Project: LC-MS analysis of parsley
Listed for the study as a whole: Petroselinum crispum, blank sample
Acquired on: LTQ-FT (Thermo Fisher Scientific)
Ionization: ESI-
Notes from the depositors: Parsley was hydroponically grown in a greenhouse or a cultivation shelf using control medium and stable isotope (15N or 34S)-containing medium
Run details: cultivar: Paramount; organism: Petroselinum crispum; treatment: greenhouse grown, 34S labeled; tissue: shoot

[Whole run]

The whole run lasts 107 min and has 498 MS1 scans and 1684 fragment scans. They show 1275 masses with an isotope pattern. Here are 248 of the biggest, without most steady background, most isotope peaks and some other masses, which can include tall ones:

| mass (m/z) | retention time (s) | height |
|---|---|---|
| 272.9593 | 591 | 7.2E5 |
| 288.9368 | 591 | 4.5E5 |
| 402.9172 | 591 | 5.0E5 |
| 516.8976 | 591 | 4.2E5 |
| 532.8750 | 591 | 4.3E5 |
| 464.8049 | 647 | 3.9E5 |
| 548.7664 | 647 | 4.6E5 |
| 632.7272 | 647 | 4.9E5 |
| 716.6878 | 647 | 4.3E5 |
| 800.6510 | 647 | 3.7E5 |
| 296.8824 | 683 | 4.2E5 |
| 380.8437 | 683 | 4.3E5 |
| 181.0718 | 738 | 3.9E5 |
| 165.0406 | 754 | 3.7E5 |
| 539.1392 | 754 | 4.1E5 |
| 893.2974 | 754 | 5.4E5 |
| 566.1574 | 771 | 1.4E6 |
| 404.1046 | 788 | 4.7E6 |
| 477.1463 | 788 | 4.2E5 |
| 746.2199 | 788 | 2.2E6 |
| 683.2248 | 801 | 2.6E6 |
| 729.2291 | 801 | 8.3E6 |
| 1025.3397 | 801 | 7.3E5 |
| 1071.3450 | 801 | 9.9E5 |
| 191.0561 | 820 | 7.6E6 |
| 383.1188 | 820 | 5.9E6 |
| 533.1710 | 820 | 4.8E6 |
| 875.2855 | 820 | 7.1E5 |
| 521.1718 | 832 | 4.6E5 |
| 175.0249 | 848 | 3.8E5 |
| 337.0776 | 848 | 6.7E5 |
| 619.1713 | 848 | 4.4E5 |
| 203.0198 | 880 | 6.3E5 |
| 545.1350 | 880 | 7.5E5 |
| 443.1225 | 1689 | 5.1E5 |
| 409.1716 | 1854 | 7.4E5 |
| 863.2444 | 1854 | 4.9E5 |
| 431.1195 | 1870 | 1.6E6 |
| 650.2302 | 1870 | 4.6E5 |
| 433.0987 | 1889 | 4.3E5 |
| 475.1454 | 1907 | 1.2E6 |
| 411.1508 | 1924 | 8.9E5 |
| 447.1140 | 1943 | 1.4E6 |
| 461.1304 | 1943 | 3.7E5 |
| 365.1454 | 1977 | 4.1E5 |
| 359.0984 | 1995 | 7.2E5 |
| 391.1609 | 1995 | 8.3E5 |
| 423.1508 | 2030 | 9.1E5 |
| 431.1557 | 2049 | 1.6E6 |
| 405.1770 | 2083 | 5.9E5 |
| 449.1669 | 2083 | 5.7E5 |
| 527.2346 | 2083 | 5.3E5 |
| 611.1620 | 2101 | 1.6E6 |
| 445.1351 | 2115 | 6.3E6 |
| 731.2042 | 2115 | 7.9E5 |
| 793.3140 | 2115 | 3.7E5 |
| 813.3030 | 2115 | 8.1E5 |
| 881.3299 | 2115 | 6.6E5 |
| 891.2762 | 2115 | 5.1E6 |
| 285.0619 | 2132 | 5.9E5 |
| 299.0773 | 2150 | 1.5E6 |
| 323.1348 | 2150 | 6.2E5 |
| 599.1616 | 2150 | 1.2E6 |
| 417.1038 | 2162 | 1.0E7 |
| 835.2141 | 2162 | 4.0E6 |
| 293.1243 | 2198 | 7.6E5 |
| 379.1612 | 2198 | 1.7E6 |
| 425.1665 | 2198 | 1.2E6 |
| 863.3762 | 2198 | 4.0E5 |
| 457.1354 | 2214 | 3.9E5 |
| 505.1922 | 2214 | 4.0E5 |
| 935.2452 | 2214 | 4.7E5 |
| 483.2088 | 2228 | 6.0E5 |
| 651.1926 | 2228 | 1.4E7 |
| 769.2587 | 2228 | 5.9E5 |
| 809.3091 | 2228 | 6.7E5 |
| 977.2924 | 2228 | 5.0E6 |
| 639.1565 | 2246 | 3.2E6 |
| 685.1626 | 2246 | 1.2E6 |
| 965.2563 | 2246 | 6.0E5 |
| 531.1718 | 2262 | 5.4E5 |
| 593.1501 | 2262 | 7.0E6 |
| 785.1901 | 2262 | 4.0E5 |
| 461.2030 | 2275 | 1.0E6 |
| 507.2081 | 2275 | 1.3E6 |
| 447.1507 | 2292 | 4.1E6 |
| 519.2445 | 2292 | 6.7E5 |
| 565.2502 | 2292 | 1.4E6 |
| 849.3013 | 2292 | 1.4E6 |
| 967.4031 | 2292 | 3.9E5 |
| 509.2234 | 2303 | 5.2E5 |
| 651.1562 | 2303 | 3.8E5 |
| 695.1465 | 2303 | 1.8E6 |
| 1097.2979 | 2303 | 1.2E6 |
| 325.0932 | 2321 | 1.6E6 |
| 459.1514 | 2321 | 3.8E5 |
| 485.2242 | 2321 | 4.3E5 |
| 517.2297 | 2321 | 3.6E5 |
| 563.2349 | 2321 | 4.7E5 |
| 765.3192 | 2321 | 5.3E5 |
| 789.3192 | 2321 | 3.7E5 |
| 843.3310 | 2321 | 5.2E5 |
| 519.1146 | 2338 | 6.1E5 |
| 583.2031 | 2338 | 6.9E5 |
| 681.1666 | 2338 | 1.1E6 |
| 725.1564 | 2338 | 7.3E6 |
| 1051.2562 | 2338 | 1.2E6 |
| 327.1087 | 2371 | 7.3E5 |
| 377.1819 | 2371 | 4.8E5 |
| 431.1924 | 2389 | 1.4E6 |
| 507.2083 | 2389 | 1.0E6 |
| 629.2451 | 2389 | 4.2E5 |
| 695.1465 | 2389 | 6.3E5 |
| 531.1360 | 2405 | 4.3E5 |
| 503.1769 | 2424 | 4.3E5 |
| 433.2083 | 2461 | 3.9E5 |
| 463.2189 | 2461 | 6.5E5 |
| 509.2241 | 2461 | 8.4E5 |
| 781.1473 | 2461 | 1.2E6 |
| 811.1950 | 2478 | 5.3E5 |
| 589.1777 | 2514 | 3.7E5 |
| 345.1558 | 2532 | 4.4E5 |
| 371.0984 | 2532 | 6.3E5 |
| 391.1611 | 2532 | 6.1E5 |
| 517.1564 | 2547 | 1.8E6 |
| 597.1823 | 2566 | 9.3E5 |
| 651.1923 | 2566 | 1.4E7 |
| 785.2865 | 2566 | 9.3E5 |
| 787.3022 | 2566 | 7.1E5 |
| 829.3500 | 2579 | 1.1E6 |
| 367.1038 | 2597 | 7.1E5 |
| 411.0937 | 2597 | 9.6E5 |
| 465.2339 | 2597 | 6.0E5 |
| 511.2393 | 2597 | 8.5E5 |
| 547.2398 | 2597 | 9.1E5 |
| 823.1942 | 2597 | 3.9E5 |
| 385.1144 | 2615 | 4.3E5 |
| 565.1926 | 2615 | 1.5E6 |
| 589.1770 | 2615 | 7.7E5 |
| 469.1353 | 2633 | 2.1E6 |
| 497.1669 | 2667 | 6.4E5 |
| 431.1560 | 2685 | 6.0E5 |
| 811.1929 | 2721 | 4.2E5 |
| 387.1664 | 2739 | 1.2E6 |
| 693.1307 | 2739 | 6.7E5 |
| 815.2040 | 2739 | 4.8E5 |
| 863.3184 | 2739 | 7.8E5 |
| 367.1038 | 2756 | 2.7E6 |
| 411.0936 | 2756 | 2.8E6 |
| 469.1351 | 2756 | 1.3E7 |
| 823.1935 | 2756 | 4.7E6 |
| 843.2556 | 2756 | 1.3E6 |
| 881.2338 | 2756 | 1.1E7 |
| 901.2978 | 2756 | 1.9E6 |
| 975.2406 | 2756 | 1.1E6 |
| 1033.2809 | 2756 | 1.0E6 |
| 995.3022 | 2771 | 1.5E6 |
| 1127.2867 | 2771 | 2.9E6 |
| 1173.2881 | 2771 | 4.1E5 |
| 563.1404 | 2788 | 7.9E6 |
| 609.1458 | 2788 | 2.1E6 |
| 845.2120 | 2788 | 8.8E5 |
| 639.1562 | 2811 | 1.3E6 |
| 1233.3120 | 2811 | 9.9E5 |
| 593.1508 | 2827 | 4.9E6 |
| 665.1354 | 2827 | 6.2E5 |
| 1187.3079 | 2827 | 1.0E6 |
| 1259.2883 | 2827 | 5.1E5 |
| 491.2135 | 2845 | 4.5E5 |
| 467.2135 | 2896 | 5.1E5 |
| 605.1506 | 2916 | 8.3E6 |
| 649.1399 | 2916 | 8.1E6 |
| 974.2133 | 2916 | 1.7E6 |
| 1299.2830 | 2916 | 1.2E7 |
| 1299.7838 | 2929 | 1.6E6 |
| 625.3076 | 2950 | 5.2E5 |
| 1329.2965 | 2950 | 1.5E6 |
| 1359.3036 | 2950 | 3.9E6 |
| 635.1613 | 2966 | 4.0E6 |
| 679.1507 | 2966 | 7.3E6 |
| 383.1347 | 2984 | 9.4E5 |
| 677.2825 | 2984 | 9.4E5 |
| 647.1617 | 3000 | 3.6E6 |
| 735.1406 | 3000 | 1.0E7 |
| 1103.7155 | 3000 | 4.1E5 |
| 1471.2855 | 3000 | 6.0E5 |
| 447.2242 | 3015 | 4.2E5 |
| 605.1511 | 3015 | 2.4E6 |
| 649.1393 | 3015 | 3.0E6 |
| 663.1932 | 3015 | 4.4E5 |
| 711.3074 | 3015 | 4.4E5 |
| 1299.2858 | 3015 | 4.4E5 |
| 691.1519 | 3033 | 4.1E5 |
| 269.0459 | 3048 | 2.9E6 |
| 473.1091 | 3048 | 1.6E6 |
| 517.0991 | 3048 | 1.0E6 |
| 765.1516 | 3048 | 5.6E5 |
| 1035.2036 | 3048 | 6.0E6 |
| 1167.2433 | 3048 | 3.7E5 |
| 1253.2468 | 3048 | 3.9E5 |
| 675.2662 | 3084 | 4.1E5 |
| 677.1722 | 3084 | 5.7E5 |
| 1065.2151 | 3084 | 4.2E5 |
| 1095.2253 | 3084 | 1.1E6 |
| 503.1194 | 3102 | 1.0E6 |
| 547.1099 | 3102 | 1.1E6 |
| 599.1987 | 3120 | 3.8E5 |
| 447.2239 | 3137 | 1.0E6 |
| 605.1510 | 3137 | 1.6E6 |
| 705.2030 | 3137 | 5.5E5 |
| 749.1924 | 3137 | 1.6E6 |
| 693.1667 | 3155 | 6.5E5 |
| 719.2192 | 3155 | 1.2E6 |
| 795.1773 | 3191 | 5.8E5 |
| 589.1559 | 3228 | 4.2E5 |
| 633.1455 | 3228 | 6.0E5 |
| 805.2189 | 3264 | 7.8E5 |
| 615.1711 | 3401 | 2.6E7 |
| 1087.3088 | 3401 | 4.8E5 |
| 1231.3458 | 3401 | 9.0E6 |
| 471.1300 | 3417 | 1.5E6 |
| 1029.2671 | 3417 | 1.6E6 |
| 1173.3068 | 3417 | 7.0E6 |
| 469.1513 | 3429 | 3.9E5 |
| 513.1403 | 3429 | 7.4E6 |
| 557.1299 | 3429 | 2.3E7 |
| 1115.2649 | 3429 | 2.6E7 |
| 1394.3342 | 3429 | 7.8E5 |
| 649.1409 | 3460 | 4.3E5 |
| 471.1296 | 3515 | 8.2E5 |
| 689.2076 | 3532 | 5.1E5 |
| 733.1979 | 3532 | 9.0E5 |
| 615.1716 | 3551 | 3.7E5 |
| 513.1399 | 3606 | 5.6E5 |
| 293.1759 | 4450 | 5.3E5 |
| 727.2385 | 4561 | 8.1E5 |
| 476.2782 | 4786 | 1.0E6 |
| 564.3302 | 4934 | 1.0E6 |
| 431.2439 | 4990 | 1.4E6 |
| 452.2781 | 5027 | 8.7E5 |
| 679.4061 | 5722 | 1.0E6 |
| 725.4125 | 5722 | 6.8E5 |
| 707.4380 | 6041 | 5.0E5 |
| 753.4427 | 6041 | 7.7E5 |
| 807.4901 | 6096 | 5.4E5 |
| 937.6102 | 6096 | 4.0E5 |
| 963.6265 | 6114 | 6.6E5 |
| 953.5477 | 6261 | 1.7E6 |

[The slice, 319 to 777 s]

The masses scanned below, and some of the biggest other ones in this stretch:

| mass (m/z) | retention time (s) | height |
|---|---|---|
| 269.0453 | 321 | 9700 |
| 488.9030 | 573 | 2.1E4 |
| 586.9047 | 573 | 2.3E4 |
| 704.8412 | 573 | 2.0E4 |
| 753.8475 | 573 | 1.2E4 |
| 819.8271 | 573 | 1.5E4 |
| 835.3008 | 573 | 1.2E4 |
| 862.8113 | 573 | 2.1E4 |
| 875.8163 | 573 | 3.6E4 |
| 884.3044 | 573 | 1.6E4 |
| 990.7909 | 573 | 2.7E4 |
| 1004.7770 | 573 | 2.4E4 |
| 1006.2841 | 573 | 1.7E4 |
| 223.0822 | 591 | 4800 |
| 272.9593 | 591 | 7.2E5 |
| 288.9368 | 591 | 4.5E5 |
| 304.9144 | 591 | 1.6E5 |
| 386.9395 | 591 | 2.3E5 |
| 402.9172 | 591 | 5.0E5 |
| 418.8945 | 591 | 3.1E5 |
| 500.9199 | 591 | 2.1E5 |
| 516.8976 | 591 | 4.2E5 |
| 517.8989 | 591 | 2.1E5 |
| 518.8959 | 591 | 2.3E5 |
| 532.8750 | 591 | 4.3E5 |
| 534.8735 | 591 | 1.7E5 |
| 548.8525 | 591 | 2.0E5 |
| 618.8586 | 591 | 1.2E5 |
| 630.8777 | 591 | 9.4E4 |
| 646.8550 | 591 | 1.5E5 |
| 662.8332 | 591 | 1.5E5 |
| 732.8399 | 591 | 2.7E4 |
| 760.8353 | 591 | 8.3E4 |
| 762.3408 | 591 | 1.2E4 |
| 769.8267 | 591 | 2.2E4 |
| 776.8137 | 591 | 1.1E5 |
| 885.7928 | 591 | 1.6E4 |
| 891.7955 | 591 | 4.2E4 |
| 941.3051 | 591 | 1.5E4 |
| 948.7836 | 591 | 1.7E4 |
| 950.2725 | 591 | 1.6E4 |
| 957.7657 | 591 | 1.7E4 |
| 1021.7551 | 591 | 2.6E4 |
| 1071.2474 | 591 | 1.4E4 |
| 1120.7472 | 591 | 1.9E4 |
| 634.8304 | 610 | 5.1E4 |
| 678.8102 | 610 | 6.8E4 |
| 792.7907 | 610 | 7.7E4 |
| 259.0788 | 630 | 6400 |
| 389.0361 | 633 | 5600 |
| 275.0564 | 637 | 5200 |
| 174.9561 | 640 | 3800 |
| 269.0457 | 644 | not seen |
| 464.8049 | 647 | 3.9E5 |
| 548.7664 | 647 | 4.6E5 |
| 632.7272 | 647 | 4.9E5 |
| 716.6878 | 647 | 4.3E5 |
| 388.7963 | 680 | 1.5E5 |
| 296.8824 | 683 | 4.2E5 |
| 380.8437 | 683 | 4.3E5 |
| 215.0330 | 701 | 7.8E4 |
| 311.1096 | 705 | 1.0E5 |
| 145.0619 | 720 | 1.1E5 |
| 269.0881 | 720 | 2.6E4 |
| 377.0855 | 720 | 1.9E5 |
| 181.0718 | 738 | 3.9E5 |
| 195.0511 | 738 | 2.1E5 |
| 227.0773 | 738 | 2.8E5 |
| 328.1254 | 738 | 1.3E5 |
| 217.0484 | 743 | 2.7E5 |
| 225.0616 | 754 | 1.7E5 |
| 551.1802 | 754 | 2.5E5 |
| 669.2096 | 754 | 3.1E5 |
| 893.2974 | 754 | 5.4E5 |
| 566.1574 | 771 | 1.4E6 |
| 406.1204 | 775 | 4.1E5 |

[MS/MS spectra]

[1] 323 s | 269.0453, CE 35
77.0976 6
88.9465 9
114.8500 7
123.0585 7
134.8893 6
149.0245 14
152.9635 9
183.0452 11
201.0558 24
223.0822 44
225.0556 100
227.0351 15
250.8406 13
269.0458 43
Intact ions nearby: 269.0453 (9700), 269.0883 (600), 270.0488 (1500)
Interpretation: Ion formula C15H9O5-; adduct and structure open.
Annotated peaks:
149.0245 = C8H5O3-
183.0452 = C12H7O2- (C3H2O3 lost)
225.0556 = C14H9O3- (CO2 lost)
227.0351 = C13H7O4- (C2H2O lost)
269.0458 = C15H9O5- precursor

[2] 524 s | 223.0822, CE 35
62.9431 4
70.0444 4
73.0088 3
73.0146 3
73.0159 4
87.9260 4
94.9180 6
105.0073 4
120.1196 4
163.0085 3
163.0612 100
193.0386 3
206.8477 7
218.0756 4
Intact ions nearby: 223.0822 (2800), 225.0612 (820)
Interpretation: Ion formula C8H15O7-; adduct and structure open.
Annotated peaks:
163.0612 = C6H11O5- (C2H4O2 lost)

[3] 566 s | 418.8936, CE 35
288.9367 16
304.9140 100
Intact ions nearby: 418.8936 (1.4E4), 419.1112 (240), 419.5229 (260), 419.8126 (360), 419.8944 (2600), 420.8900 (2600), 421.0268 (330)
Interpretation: Likely inorganic or metal-containing ion.

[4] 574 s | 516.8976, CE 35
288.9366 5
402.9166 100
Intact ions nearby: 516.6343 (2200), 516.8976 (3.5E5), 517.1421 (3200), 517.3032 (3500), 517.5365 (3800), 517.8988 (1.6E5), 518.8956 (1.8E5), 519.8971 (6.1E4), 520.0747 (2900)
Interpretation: Likely inorganic or metal-containing ion.

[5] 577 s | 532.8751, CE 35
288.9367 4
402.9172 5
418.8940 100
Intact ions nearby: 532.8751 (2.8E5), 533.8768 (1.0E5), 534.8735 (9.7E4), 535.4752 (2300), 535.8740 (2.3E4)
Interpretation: Likely inorganic or metal-containing ion.

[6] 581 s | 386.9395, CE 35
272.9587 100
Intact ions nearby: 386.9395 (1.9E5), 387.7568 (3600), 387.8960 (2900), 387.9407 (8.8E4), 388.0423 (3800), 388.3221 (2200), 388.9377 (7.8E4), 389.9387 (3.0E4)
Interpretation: Likely inorganic or metal-containing ion.

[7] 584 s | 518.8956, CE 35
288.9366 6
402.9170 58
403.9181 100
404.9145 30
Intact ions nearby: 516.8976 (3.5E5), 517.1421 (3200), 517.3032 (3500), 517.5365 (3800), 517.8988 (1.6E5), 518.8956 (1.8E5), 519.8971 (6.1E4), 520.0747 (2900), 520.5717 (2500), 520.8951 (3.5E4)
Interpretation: Likely inorganic or metal-containing ion.

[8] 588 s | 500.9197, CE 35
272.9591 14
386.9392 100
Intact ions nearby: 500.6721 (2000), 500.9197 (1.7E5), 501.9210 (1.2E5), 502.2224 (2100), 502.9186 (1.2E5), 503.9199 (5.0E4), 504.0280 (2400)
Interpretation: Likely inorganic or metal-containing ion. This scan alone may not settle the call.

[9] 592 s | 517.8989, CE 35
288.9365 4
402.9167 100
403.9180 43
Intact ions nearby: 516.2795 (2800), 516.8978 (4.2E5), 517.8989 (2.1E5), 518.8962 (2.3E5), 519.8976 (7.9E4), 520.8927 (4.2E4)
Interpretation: Likely inorganic or metal-containing ion.

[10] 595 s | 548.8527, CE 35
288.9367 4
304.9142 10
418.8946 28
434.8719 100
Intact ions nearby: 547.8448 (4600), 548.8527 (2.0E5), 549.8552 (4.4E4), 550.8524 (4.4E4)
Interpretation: Likely inorganic or metal-containing ion.

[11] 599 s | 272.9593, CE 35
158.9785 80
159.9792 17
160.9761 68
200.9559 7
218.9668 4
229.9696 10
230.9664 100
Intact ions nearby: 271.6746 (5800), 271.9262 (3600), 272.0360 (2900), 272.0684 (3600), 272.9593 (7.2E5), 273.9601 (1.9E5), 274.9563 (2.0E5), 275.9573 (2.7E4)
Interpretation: Likely inorganic or metal-containing ion.

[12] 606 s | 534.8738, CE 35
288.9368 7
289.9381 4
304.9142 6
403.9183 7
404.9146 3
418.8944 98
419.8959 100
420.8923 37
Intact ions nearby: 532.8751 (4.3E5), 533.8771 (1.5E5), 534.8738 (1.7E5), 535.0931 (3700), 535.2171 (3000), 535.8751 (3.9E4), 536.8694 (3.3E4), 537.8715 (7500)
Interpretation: Likely inorganic or metal-containing ion.

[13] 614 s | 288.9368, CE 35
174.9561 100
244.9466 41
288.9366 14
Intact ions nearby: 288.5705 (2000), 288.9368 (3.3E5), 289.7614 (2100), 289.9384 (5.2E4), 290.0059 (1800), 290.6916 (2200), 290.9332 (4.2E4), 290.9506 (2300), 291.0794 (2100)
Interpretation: Likely inorganic or metal-containing ion.

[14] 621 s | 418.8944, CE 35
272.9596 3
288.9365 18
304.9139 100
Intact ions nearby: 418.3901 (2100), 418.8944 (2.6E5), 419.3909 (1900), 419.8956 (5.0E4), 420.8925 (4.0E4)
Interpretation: Likely inorganic or metal-containing ion.

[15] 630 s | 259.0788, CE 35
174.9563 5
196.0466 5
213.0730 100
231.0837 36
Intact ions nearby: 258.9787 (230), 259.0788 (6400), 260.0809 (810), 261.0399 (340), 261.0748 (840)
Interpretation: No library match. No confident formula. Precursor loses CO to 231.0837, CH2O2 to 213.0730.

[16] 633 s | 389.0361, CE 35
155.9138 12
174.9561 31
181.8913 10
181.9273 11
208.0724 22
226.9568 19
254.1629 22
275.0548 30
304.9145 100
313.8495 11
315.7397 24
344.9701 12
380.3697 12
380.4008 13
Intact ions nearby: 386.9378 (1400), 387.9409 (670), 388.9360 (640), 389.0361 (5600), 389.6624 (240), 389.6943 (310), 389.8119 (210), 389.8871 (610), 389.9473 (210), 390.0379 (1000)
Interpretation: Likely inorganic or metal-containing ion.

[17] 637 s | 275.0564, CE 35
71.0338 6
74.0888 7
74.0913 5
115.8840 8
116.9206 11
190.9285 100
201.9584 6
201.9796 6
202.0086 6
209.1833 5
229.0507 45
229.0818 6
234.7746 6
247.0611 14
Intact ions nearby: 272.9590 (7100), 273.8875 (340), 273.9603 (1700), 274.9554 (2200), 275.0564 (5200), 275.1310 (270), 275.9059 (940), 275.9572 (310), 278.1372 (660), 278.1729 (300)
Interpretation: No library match. No confident formula. Precursor loses CO to 247.0611, CH2O2 to 229.0507.

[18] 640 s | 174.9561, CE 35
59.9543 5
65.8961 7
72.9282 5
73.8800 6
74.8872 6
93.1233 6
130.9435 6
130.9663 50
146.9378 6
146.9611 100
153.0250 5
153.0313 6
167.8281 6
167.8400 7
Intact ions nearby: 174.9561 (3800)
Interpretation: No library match. No confident formula. Precursor loses CO to 146.9611, CO2 to 130.9663.

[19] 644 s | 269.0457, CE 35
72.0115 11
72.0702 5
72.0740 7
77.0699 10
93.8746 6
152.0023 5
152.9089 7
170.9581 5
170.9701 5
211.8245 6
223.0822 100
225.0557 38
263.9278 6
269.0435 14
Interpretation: Best ion formula, uncertain: C15H9O5-. Some main peaks are unassigned, so the spectrum may be mixed.

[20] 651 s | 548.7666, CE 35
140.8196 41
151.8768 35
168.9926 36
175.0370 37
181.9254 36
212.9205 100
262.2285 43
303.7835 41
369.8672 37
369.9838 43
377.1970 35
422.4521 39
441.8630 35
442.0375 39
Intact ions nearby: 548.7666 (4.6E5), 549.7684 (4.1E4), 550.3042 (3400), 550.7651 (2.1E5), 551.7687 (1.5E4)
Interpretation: Likely inorganic or metal-containing ion. This scan alone may not settle the call.

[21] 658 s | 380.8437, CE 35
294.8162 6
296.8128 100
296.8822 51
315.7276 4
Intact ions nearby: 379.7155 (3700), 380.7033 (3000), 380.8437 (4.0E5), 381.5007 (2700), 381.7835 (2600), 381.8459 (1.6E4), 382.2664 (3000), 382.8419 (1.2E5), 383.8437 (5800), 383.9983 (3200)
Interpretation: Likely inorganic or metal-containing ion.

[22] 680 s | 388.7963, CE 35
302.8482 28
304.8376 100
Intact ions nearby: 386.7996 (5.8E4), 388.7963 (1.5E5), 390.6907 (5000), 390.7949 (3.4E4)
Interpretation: Likely inorganic or metal-containing ion.

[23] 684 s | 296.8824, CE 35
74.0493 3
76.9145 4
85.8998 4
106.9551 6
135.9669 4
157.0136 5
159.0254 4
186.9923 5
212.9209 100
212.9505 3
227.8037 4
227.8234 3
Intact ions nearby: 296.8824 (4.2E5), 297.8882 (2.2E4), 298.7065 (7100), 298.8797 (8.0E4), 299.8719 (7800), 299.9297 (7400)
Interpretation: Likely inorganic or metal-containing ion.

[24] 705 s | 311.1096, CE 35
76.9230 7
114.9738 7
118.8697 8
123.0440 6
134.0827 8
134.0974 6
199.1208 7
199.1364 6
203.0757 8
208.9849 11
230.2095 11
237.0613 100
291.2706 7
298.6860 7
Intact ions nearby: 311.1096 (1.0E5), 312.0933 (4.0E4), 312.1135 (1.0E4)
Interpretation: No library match. No confident formula.

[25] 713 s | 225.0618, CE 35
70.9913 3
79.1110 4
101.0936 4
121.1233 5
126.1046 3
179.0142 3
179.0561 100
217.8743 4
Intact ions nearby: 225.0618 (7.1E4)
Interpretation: Ion formula C7H13O8-; adduct and structure open.
Annotated peaks:
179.0561 = C6H11O6- (CH2O2 lost)

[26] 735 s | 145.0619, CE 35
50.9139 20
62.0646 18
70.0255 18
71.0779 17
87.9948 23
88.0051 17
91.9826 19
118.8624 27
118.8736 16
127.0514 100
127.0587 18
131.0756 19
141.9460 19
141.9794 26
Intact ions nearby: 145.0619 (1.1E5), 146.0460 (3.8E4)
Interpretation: Likely formula C5H10N2O3 ([M-H]-, ion C5H9N2O3-). Some main peaks are unassigned, so the spectrum may be mixed.

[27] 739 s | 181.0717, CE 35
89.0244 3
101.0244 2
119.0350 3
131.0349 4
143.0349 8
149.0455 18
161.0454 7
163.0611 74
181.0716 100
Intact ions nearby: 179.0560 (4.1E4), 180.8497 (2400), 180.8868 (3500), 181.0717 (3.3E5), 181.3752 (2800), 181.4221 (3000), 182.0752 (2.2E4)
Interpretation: [M-H]- of C6H14O6; probably Mannitol, OCC(O)C(O)C(O)C(O)CO or a near isomer. Class: Organooxygen compounds.
Annotated peaks:
131.0349 = C5H7O4-
149.0455 = C5H9O5- (CH4O lost)
163.0611 = C6H11O5- (H2O lost)
181.0716 = C6H13O6- precursor

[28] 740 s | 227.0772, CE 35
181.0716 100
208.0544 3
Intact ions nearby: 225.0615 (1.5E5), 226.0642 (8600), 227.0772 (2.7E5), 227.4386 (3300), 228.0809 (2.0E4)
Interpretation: Elutes with scan 27, and the two masses fit one molecule, C6H14O6, as [M-H]- there and [M+HCOO]- here. The ion is then C7H15O8-.
Annotated peaks:
181.0716 = C6H13O6- (CH2O2 lost)

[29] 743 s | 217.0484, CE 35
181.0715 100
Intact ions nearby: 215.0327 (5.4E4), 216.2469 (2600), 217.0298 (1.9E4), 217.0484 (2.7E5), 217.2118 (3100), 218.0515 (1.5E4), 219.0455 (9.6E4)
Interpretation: [M+Cl]- of C6H14O6; a weak lead is Mannitol, OCC(O)C(O)C(O)C(O)CO or something close to it.
Annotated peaks:
181.0715 = C6H13O6- (HCl lost)

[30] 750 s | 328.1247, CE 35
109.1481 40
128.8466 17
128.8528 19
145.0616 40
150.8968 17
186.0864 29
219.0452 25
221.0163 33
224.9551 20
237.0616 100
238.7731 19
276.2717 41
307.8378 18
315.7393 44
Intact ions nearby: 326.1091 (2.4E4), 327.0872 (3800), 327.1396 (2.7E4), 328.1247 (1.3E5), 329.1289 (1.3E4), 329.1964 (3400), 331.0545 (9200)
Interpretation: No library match. No confident formula. Precursor loses C3H9NO2 to 237.0616.

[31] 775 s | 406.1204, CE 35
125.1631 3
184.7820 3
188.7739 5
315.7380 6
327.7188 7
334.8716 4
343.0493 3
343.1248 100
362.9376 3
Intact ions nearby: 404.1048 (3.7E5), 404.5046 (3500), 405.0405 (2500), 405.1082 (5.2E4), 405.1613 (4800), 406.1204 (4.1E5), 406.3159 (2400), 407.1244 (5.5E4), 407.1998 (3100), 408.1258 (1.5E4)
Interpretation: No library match. Formula candidates: C23H21NO4P- 0.25.

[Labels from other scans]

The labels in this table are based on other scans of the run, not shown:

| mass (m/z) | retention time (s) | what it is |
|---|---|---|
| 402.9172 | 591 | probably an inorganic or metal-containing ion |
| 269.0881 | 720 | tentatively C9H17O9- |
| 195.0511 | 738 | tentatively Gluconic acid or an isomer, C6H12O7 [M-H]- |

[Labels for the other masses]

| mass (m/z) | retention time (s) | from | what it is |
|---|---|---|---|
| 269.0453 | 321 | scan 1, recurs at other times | C15H9O5- (perhaps background, or a peak's tail) |
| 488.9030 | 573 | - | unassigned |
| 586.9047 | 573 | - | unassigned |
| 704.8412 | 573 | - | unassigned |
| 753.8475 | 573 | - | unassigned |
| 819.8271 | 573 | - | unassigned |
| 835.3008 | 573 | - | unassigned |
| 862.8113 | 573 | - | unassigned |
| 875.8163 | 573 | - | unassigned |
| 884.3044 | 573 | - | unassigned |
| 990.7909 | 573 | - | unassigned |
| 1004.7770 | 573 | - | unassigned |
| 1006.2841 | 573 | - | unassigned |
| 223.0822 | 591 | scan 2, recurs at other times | C8H15O7- (perhaps background, or a peak's tail) |
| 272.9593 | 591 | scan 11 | probably an inorganic or metal-containing ion |
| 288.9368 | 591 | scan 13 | probably an inorganic or metal-containing ion |
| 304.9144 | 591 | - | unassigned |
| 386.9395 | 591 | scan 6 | probably an inorganic or metal-containing ion |
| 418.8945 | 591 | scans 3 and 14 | probably an inorganic or metal-containing ion |
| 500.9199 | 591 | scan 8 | probably an inorganic or metal-containing ion |
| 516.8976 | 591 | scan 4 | probably an inorganic or metal-containing ion |
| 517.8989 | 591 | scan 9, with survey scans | probably an isotope peak of 516.8976 |
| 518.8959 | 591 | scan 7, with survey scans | probably an isotope peak of 516.8976 |
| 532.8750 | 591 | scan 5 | probably an inorganic or metal-containing ion |
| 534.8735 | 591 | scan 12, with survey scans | probably an isotope peak of 532.8750 |
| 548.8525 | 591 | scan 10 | probably an inorganic or metal-containing ion |
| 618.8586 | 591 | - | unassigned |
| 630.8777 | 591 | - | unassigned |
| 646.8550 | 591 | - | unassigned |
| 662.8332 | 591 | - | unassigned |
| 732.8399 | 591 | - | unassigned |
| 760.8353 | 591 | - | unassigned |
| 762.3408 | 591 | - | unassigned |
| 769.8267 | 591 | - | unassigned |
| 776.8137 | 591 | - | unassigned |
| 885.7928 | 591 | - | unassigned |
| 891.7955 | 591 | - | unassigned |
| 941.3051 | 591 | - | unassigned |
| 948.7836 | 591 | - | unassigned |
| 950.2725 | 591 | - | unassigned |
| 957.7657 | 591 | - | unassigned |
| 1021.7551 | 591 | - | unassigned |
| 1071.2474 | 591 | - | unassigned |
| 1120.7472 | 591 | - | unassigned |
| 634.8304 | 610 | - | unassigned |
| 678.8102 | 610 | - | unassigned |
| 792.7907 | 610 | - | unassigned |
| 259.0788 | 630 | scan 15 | unassigned |
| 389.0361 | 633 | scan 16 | probably an inorganic or metal-containing ion |
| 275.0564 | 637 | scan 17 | unassigned |
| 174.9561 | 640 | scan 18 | unassigned |
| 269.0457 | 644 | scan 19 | tentatively C15H9O5- (the spectrum may be mixed) (not in the survey scan, so doubtful) |
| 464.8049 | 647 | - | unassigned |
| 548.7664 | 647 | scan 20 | probably an inorganic or metal-containing ion |
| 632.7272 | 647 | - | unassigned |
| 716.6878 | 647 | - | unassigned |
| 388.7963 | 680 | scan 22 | probably an inorganic or metal-containing ion |
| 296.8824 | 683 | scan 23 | probably an inorganic or metal-containing ion |
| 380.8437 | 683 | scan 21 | probably an inorganic or metal-containing ion |
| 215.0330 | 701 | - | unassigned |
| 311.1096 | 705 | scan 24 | unassigned |
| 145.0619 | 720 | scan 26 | probably C5H10N2O3 [M-H]- (the spectrum may be mixed) |
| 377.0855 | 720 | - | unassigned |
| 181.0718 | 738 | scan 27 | likely Mannitol or an isomer, C6H14O6 [M-H]- |
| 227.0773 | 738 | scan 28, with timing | probably [M+HCOO]- of the molecule that gives 181.0718 (likely Mannitol or an isomer) |
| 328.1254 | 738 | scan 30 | unassigned |
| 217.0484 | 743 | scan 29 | tentatively Mannitol or an isomer, C6H14O6 [M+Cl]- |
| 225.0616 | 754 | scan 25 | C7H13O8- |
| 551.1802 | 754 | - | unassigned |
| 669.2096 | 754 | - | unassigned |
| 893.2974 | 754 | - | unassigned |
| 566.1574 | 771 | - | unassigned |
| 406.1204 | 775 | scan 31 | unassigned |

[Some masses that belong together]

- At 738 s, 2 masses probably come from one molecule, likely Mannitol or an isomer (C6H14O6): 181.0718 [M-H]- and 227.0773 [M+HCOO]-.